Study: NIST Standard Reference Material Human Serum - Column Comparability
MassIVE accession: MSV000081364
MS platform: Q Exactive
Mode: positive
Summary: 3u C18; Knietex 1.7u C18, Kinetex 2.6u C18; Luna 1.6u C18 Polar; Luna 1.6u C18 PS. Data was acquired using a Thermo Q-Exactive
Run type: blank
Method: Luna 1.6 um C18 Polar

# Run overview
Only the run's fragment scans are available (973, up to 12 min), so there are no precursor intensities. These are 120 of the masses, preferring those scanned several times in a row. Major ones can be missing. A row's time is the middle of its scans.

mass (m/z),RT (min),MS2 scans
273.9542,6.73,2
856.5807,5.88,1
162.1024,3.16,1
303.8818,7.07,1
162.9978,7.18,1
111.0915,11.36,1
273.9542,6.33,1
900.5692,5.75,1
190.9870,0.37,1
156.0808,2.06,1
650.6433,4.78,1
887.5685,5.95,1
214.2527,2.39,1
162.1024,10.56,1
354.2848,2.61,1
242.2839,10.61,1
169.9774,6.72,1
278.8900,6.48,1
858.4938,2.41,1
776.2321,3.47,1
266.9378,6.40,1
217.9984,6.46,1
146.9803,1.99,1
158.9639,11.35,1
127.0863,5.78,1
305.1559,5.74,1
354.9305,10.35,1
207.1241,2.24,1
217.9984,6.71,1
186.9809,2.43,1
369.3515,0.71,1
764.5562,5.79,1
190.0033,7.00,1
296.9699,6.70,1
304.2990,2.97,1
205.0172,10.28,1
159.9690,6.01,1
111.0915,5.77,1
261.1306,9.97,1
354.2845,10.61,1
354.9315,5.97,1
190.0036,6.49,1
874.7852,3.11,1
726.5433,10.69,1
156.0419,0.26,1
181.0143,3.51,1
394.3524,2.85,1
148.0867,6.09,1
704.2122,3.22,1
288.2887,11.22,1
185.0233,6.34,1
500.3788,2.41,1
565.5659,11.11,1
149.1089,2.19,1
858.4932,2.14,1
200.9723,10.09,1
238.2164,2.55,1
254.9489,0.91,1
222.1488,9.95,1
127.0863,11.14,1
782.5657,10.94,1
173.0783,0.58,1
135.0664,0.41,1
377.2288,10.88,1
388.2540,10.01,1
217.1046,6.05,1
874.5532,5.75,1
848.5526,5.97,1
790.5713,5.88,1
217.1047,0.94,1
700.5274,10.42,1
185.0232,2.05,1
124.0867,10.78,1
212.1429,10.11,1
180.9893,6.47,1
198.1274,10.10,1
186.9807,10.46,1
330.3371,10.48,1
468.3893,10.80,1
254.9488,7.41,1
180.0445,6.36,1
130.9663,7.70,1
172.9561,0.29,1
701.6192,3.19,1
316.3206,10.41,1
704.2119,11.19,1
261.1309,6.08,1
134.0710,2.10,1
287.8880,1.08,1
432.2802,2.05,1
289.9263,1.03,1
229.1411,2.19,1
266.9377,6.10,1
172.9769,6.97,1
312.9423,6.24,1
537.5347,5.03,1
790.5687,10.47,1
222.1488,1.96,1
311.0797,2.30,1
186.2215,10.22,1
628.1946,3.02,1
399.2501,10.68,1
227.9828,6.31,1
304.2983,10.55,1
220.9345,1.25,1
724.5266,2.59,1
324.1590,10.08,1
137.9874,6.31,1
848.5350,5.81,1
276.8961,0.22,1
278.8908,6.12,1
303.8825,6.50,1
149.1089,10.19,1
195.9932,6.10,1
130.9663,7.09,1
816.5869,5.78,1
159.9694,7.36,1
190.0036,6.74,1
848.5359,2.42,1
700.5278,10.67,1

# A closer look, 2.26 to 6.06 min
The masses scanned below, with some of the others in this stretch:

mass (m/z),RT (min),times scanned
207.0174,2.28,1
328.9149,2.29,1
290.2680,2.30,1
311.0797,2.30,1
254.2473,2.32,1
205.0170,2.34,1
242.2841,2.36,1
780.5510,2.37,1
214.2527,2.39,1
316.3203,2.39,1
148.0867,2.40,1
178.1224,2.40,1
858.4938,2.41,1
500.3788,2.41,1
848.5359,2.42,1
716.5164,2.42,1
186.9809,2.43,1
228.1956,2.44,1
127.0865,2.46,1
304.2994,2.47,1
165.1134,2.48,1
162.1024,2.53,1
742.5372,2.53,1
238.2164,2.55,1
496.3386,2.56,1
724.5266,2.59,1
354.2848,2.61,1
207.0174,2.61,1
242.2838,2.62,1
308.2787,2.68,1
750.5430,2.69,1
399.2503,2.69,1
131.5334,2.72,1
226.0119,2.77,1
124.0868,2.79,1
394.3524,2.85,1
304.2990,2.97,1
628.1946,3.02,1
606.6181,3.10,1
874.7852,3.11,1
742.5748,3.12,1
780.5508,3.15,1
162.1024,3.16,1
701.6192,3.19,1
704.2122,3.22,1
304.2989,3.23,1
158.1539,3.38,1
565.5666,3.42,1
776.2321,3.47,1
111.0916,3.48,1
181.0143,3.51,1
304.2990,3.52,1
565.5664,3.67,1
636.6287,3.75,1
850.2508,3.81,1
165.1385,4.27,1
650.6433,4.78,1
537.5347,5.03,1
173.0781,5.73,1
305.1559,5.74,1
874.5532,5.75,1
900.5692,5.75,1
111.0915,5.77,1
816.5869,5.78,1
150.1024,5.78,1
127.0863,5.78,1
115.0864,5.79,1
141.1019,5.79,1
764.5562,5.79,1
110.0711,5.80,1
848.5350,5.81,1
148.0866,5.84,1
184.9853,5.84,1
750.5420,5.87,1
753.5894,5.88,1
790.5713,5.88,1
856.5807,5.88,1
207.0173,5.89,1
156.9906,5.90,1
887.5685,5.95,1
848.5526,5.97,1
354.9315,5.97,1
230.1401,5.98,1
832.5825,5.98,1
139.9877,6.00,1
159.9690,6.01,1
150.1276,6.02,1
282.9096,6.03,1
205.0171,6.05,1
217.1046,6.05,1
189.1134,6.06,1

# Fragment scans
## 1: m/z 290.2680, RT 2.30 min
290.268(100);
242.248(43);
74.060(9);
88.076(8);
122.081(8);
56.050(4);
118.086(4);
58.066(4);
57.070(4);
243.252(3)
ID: The ion is C16H36NO3+. Confidence 0.99. Likely class: Organonitrogen compounds.
Peaks:
56.050: C3H6N+
57.070: C4H9+
58.066: C3H8N+
74.060: C3H8NO+
88.076: C4H10NO+
118.086: C5H12NO2+ loss of C11H24O
122.081: C4H12NO3+ loss of C12H24
242.248: C15H32NO+ loss of CH4O2
290.268: precursor

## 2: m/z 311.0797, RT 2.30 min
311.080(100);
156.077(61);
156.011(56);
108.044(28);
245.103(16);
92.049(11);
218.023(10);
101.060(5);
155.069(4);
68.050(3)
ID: Level 2: Sulfadimethoxine | C12H14N4O4S | [M+H]+ | O(C)c1cc(NS(=O)(=O)c2ccc(N)cc2)nc(OC)n1 Could also be Sulfadoxine (COc1ncnc(NS(=O)(=O)c2ccc(N)cc2)c1OC).
Peaks:
92.049: C6H6N+
108.044: C6H6NO+
156.011: C6H6NO2S+ loss of C6H9N3O2
156.077: C6H10N3O2+ loss of C6H5NO2S
218.023: C6H8N3O4S+ loss of C6H7N
245.103: C12H13N4O2+ loss of H2O2S
311.080: precursor

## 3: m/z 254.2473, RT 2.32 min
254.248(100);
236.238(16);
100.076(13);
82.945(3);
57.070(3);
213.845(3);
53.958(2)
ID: The ion is C16H32NO+. Confidence 0.94.
Peaks:
57.070: C4H9+ loss of C12H23NO
100.076: C5H10NO+ loss of C11H22
236.238: C16H30N+ loss of H2O
254.248: precursor

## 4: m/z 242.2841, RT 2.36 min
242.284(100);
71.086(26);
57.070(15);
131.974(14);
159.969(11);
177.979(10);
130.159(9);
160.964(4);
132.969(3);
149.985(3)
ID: The ion is C16H36N+. Confidence 1.00. Likely class: Organonitrogen compounds.
Peaks:
57.070: C4H9+ loss of C12H27N
71.086: C5H11+ loss of C11H25N
130.159: C8H20N+ loss of C8H16
242.284: precursor

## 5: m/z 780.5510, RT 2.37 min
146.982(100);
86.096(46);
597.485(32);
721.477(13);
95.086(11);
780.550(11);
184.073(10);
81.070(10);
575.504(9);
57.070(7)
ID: The ion is C42H80NNaO8P+. Confidence 0.96.
Peaks:
57.070: C4H9+
81.070: C6H9+
86.096: C5H12N+
95.086: C7H11+
146.982: C2H5NaO4P+
575.504: C37H67O4+
721.477: C39H71NaO8P+ loss of C3H9N
780.550: precursor

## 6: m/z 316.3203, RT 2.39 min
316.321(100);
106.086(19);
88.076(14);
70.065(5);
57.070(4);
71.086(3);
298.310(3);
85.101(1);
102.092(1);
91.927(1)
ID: The ion is C19H42NO2+. Confidence 1.00.
Peaks:
57.070: C4H9+
71.086: C5H11+
85.101: C6H13+
298.310: C19H40NO+ loss of H2O
316.321: precursor

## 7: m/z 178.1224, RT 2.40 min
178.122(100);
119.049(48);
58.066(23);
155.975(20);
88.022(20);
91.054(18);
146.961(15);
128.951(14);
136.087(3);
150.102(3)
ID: The ion is C11H16NO+. Confidence 1.00.
Peaks:
58.066: C3H8N+ loss of C8H8O
91.054: C7H7+ loss of C4H9NO
119.049: C8H7O+ loss of C3H9N
178.122: precursor
Candidates for C11H16NO [M]+, with the chance of each:
trimethyl(phenacyl)azanium, C[N+](C)(C)CC(=O)c1ccccc1, p=0.23
(3-formylphenyl)methyl-trimethylazanium, C[N+](C)(C)Cc1cccc(C=O)c1, p=0.18
(2-formylphenyl)methyl-trimethylazanium, C[N+](C)(C)Cc1ccccc1C=O, p=0.17
(4-formylphenyl)methyl-trimethylazanium, C[N+](C)(C)Cc1ccc(C=O)cc1, p=0.04
other, p=0.38

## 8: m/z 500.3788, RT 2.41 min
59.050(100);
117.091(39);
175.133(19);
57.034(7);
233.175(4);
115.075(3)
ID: PPG (8), CC(O)COC(C)COC(C)COC(C)COC(C)COC(C)COC(C)COC(C)CO or a close isomer (C24H50O9, [M+NH4]+). Confidence 0.98. Likely class: Organooxygen compounds.
Peaks:
57.034: C3H5O+
59.050: C3H7O+
117.091: C6H13O2+
175.133: C9H19O3+
233.175: C12H25O4+
Candidates for C24H50O9 [M+NH4]+, with the chance of each:
PPG (8), CC(O)COC(C)COC(C)COC(C)COC(C)COC(C)COC(C)COC(C)CO, p=0.39
CC(O)COC(C)COC(C)COC(C)COCC(C)OCC(C)OCC(C)OCC(C)O, p=0.06
other, p=0.55

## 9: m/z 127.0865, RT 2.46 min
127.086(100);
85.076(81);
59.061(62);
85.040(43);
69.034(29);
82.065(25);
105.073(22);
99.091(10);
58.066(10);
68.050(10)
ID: The ion is C6H11N2O+. Confidence 1.00.
Peaks:
58.066: C3H8N+ loss of C3H3NO
59.061: C2H7N2+ loss of C4H4O
68.050: C4H6N+ loss of C2H5NO
69.034: C4H5O+ loss of C2H6N2
82.065: C5H8N+ loss of CH3NO
85.040: C3H5N2O+ loss of C3H6
85.076: C4H9N2+ loss of C2H2O
99.091: C5H11N2+ loss of CO
127.086: precursor

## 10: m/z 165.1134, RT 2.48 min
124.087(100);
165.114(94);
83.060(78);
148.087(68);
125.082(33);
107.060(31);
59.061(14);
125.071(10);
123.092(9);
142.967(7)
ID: The ion is C8H13N4+. Confidence 1.00.
Peaks:
59.061: C2H7N2+ loss of C6H6N2
83.060: C4H7N2+ loss of C4H6N2
107.060: C6H7N2+ loss of C2H6N2
123.092: C7H11N2+ loss of CH2N2
124.087: C6H10N3+ loss of C2H3N
125.082: C5H9N4+ loss of C3H4
148.087: C8H10N3+ loss of NH3
165.114: precursor

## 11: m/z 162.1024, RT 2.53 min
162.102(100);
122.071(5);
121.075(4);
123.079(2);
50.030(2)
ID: The ion is C9H12N3+. Confidence 0.98.
Peaks:
121.075: C7H9N2+ loss of C2H3N
122.071: C6H8N3+ loss of C3H4
123.079: C6H9N3+•
162.102: precursor

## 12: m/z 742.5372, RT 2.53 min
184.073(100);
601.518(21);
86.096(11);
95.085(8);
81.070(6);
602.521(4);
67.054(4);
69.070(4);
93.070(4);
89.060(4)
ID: The ion is C41H77NO8P+. Confidence 1.00. Likely class: Glycerophospholipids.
Peaks:
81.070: C6H9+
86.096: C5H12N+
95.085: C7H11+
184.073: C5H15NO4P+
601.518: C39H69O4+ loss of C2H8NO4P

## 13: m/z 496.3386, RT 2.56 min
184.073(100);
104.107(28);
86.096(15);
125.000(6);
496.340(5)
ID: Fragments are those of a lysophosphatidylcholine. Mass fits LPC 16:0, C24H50NO7P, as [M+H]+.
Peaks:
86.096: C5H12N+
104.107: C5H14NO+
125.000: C2H6O4P+
184.073: C5H15NO4P+
496.340: precursor

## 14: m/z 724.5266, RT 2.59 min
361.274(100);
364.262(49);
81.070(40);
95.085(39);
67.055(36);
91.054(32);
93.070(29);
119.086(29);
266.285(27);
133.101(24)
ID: The ion is C41H75NO7P+. Confidence 1.00. Likely class: Glycerophospholipids.
Peaks:
67.055: C5H7+
81.070: C6H9+
91.054: C7H7+
93.070: C7H9+
95.085: C7H11+
119.086: C9H11+
133.101: C10H13+
266.285: C18H36N+
361.274: C23H37O3+

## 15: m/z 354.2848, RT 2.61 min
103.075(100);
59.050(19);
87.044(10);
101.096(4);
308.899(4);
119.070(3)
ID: C17H40NO6+; most likely C17H36O6 as [M+NH4]+. No structure assigned. Confidence 0.95. Likely class: Organooxygen compounds.
Peaks:
59.050: C3H7O+
87.044: C4H7O2+
101.096: C6H13O+
103.075: C5H11O2+
Candidates for C17H36O6 [M+NH4]+, with the chance of each:
CCCCOCCOCCOCOCCOCCOCCCC, p=0.25
other, p=0.75

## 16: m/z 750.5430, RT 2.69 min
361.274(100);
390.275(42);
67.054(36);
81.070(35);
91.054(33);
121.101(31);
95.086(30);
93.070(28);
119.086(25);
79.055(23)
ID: Tentative: PE O-38:6 (C43H76NO7P, [M+H]+). Sum composition; the individual chains are not resolved. Compound class: ether phosphatidylethanolamine.
Peaks:
67.054: C5H7+
79.055: C6H7+
81.070: C6H9+
91.054: C7H7+
93.070: C7H9+
95.086: C7H11+
119.086: C9H11+
121.101: C9H13+
361.274: C23H37O3+
390.275: C20H41NO4P+

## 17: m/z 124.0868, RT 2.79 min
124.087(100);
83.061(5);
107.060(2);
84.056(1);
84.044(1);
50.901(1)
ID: The ion is C6H10N3+. Confidence 1.00.
Peaks:
83.061: C4H7N2+ loss of C2H3N
84.056: C3H6N3+ loss of C3H4
107.060: C6H7N2+ loss of NH3
124.087: precursor

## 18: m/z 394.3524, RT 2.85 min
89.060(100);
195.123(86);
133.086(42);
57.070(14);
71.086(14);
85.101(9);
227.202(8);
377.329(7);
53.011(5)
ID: C21H48NO5+; most likely C21H44O5 as [M+NH4]+. No structure assigned. Confidence 0.97. Likely class: Organooxygen compounds.
Peaks:
57.070: C4H9+
71.086: C5H11+
85.101: C6H13+
195.123: C8H19O5+ loss of C13H29N

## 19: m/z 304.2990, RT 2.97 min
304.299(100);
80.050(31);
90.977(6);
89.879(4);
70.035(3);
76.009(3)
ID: The ion is C21H38N+. Confidence 1.00.
Peaks:
80.050: C5H6N+
304.299: precursor

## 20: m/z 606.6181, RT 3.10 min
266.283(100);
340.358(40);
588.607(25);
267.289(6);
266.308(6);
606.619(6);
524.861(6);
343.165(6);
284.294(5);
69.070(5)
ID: The ion is C40H80NO2+. Confidence 1.00. Likely class: Sphingolipids.
Peaks:
69.070: C5H9+
266.283: C18H36N+
284.294: C18H38NO+
340.358: C22H46NO+
588.607: C40H78NO+ loss of H2O
606.619: precursor

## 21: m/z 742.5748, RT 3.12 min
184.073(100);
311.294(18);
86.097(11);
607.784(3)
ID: ether phosphatidylcholine; PC O-34:3; C42H80NO7P; [M+H]+. Only the total of carbons and double bonds is known.
Peaks:
86.097: C5H12N+
184.073: C5H15NO4P+
311.294: C20H39O2+

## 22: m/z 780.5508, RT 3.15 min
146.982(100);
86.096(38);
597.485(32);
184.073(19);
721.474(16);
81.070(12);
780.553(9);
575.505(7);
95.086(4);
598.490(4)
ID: C42H80NNaO8P+; most likely C42H80NO8P as [M+Na]+. No structure assigned. Confidence 0.98. Likely class: Glycerophospholipids.
Peaks:
81.070: C6H9+
86.096: C5H12N+
95.086: C7H11+
146.982: C2H5NaO4P+
575.505: C37H67O4+
721.474: C39H71NaO8P+ loss of C3H9N
780.553: precursor

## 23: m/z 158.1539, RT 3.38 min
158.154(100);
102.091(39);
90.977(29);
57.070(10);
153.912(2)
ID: C9H20NO+; most likely C9H19NO as [M+H]+. No structure assigned. Confidence 0.99.
Peaks:
57.070: C4H9+ loss of C5H11NO
102.091: C5H12NO+ loss of C4H8
158.154: precursor

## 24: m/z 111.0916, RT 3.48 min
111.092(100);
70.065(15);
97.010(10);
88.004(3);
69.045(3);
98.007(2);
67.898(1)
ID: The ion is C6H11N2+. Confidence 1.00.
Peaks:
69.045: C3H5N2+ loss of C3H6
70.065: C4H8N+ loss of C2H3N
111.092: precursor

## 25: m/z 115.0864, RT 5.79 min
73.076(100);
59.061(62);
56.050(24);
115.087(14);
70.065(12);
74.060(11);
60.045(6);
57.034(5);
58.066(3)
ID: C5H11N2O+; most likely C5H10N2O as [M+H]+. No structure assigned. Confidence 0.89.
Peaks:
56.050: C3H6N+ loss of C2H5NO
57.034: C3H5O+ loss of C2H6N2
59.061: C2H7N2+ loss of C3H4O
60.045: C2H6NO+ loss of C3H5N
70.065: C4H8N+ loss of CH3NO
73.076: C3H9N2+ loss of C2H2O
74.060: C3H8NO+ loss of C2H3N
115.087: precursor
Candidates for C5H10N2O [M+H]+, with the chance of each:
N-(1-aminopropylidene)acetamide, CCC(N)=NC(C)=O, p=0.12
N-ethanimidoyl-N-methylacetamide, CC(=N)N(C)C(C)=O, p=0.05
other, p=0.83

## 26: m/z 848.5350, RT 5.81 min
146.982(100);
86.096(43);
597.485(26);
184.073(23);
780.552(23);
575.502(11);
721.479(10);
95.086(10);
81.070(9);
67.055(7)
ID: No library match. No confident formula.

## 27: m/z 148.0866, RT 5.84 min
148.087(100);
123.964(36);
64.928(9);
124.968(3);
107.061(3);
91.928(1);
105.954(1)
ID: C8H10N3+; most likely C8H9N3 as [M+H]+. No structure assigned.

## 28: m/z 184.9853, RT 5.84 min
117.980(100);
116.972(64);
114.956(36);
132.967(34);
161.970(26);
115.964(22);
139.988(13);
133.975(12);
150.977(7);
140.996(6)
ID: Reads as inorganic or metal-containing ion. Confidence 0.80.

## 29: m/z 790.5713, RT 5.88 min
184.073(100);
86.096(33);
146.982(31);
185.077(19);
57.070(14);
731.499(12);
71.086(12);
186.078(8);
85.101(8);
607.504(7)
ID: Tentative composition C44H82NNaO7P+. Confidence 0.56. Likely class: Glycerophospholipids.
Peaks:
57.070: C4H9+
71.086: C5H11+
85.101: C6H13+
86.096: C5H12N+
146.982: C2H5NaO4P+
731.499: C41H73NaO7P+ loss of C3H9N

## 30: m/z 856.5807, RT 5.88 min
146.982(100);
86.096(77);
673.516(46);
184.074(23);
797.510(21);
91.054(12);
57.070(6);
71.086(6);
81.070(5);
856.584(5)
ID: C48H84NNaO8P+; most likely C48H84NO8P as [M+Na]+. No structure assigned. Confidence 0.89. Likely class: Glycerophospholipids.
Peaks:
57.070: C4H9+
71.086: C5H11+
81.070: C6H9+
86.096: C5H12N+
91.054: C7H7+
146.982: C2H5NaO4P+
797.510: C45H75NaO8P+ loss of C3H9N
856.584: precursor

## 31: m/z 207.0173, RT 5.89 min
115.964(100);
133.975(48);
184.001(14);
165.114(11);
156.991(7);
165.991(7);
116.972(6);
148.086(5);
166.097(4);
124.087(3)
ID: Reads as inorganic or metal-containing ion. A better scan would help confirm this. Confidence 0.78.

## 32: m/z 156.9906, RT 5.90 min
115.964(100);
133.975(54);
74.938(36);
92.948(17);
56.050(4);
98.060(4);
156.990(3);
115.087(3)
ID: Reads as inorganic or metal-containing ion. Confidence 0.80.

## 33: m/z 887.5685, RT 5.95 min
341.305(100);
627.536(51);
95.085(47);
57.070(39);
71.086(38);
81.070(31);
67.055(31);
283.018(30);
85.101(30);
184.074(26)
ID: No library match. No confident formula.

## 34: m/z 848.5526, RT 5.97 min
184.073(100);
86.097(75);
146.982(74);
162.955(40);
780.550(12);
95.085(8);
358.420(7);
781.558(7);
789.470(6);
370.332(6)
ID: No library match. No confident formula.

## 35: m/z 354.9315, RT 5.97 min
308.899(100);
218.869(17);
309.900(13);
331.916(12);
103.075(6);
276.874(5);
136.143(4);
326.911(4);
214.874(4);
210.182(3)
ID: Reads as inorganic or metal-containing ion. Confidence 0.80.

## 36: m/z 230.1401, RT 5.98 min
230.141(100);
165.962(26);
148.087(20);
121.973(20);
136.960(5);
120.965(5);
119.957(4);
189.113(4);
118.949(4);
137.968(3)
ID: The ion is C12H16N5+. A better scan would help confirm this.

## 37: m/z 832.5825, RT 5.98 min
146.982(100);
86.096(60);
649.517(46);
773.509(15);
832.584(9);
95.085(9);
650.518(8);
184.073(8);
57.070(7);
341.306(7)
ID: C46H84NNaO8P+; most likely C46H84NO8P as [M+Na]+. No structure assigned. Confidence 0.85. Likely class: Glycerophospholipids.
Peaks:
57.070: C4H9+
86.096: C5H12N+
95.085: C7H11+
146.982: C2H5NaO4P+
341.306: C21H41O3+
773.509: C43H75NaO8P+ loss of C3H9N
832.584: precursor

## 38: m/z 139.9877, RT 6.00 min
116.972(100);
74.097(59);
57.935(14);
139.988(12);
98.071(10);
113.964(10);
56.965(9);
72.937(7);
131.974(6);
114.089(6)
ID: Reads as inorganic or metal-containing ion. A better scan would help confirm this. Confidence 0.78.

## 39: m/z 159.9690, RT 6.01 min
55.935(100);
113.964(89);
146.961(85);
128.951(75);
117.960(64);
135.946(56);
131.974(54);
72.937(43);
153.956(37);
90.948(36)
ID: Reads as inorganic or metal-containing ion. Confidence 0.80.

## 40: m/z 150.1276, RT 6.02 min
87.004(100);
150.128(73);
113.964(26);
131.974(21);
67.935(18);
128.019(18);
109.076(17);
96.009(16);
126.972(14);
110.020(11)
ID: Tentative composition C10H16N+. Much of the strong signal is not assigned to this ion.

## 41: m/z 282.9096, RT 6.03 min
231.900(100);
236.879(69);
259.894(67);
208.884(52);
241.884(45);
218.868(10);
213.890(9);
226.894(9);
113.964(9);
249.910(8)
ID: Reads as inorganic or metal-containing ion. Confidence 0.80.

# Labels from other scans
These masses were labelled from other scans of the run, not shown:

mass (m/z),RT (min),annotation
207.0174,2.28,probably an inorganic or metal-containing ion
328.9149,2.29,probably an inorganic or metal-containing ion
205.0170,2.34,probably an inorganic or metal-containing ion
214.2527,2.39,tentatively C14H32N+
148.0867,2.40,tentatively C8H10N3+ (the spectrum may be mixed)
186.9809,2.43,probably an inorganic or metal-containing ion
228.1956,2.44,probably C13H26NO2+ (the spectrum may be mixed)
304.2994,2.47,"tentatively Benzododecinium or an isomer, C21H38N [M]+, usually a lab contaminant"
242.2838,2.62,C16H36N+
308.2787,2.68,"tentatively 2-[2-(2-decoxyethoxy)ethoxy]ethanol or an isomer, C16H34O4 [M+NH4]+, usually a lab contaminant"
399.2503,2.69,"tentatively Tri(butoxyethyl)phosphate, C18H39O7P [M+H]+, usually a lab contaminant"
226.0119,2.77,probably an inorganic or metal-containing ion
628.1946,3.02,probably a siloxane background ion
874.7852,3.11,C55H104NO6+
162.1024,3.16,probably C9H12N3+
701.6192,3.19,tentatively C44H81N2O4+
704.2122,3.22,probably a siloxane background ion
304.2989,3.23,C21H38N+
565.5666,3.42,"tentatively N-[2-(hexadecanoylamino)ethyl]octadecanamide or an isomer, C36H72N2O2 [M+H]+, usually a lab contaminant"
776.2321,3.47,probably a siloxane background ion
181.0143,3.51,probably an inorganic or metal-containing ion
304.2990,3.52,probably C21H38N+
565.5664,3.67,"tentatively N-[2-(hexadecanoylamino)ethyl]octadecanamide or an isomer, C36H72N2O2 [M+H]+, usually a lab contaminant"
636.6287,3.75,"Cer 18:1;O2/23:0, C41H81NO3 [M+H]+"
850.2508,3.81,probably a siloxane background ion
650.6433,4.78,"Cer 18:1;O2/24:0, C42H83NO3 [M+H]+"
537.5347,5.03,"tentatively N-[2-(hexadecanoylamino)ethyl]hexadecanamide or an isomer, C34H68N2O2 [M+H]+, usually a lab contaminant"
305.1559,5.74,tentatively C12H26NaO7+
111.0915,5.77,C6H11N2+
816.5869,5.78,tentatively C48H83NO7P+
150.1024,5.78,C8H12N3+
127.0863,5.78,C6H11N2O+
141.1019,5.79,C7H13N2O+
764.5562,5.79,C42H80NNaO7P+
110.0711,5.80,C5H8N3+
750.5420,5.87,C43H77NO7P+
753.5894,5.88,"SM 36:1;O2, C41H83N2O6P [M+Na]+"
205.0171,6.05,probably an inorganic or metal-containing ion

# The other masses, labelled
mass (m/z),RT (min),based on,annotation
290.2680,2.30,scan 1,C16H36NO3+
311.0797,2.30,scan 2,"putatively Sulfadimethoxine or an isomer, C12H14N4O4S [M+H]+, often an added standard"
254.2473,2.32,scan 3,C16H32NO+
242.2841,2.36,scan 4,C16H36N+
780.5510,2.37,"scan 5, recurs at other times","C42H80NNaO8P+ (perhaps background, or a peak's tail)"
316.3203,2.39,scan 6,C19H42NO2+
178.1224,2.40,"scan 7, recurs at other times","C11H16NO+ (perhaps background, or a peak's tail)"
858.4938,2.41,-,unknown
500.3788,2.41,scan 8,"PPG (8) or an isomer, C24H50O9 [M+NH4]+, usually a lab contaminant"
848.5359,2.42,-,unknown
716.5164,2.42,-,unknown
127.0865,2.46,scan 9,C6H11N2O+
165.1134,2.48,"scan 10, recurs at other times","C8H13N4+ (perhaps background, or a peak's tail)"
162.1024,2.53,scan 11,C9H12N3+
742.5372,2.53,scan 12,C41H77NO8P+
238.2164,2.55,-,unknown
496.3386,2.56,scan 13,"LPC 16:0, C24H50NO7P [M+H]+"
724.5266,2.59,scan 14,C41H75NO7P+
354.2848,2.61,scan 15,probably C17H36O6 [M+NH4]+
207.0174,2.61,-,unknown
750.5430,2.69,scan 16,"tentatively PE O-38:6 or an isomer, C43H76NO7P [M+H]+"
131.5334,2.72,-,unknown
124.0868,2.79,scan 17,C6H10N3+
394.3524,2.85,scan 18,probably C21H44O5 [M+NH4]+
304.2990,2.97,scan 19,C21H38N+
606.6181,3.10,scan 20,C40H80NO2+
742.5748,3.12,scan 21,"PC O-34:3, C42H80NO7P [M+H]+"
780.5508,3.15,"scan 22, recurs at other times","probably C42H80NO8P [M+Na]+ (perhaps background, or a peak's tail)"
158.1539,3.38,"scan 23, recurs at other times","probably C9H19NO [M+H]+ (perhaps background, or a peak's tail)"
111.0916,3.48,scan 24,C6H11N2+
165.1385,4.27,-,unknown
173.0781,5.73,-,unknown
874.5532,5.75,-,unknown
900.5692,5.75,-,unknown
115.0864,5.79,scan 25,probably C5H10N2O [M+H]+
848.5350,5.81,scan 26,unknown
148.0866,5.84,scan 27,probably C8H9N3 [M+H]+
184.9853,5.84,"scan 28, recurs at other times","probably an inorganic or metal-containing ion (perhaps background, or a peak's tail)"
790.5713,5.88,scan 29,tentatively C44H82NNaO7P+
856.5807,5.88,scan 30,probably C48H84NO8P [M+Na]+
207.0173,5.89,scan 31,probably an inorganic or metal-containing ion
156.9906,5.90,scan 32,probably an inorganic or metal-containing ion
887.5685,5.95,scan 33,unknown
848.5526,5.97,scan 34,unknown
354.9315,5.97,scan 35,probably an inorganic or metal-containing ion
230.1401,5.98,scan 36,probably C12H16N5+
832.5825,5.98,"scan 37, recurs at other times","probably C46H84NO8P [M+Na]+ (perhaps background, or a peak's tail)"
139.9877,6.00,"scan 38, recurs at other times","probably an inorganic or metal-containing ion (perhaps background, or a peak's tail)"
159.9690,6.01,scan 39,probably an inorganic or metal-containing ion
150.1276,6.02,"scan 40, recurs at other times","tentatively C10H16N+ (the spectrum may be mixed) (perhaps background, or a peak's tail)"
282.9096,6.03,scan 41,probably an inorganic or metal-containing ion
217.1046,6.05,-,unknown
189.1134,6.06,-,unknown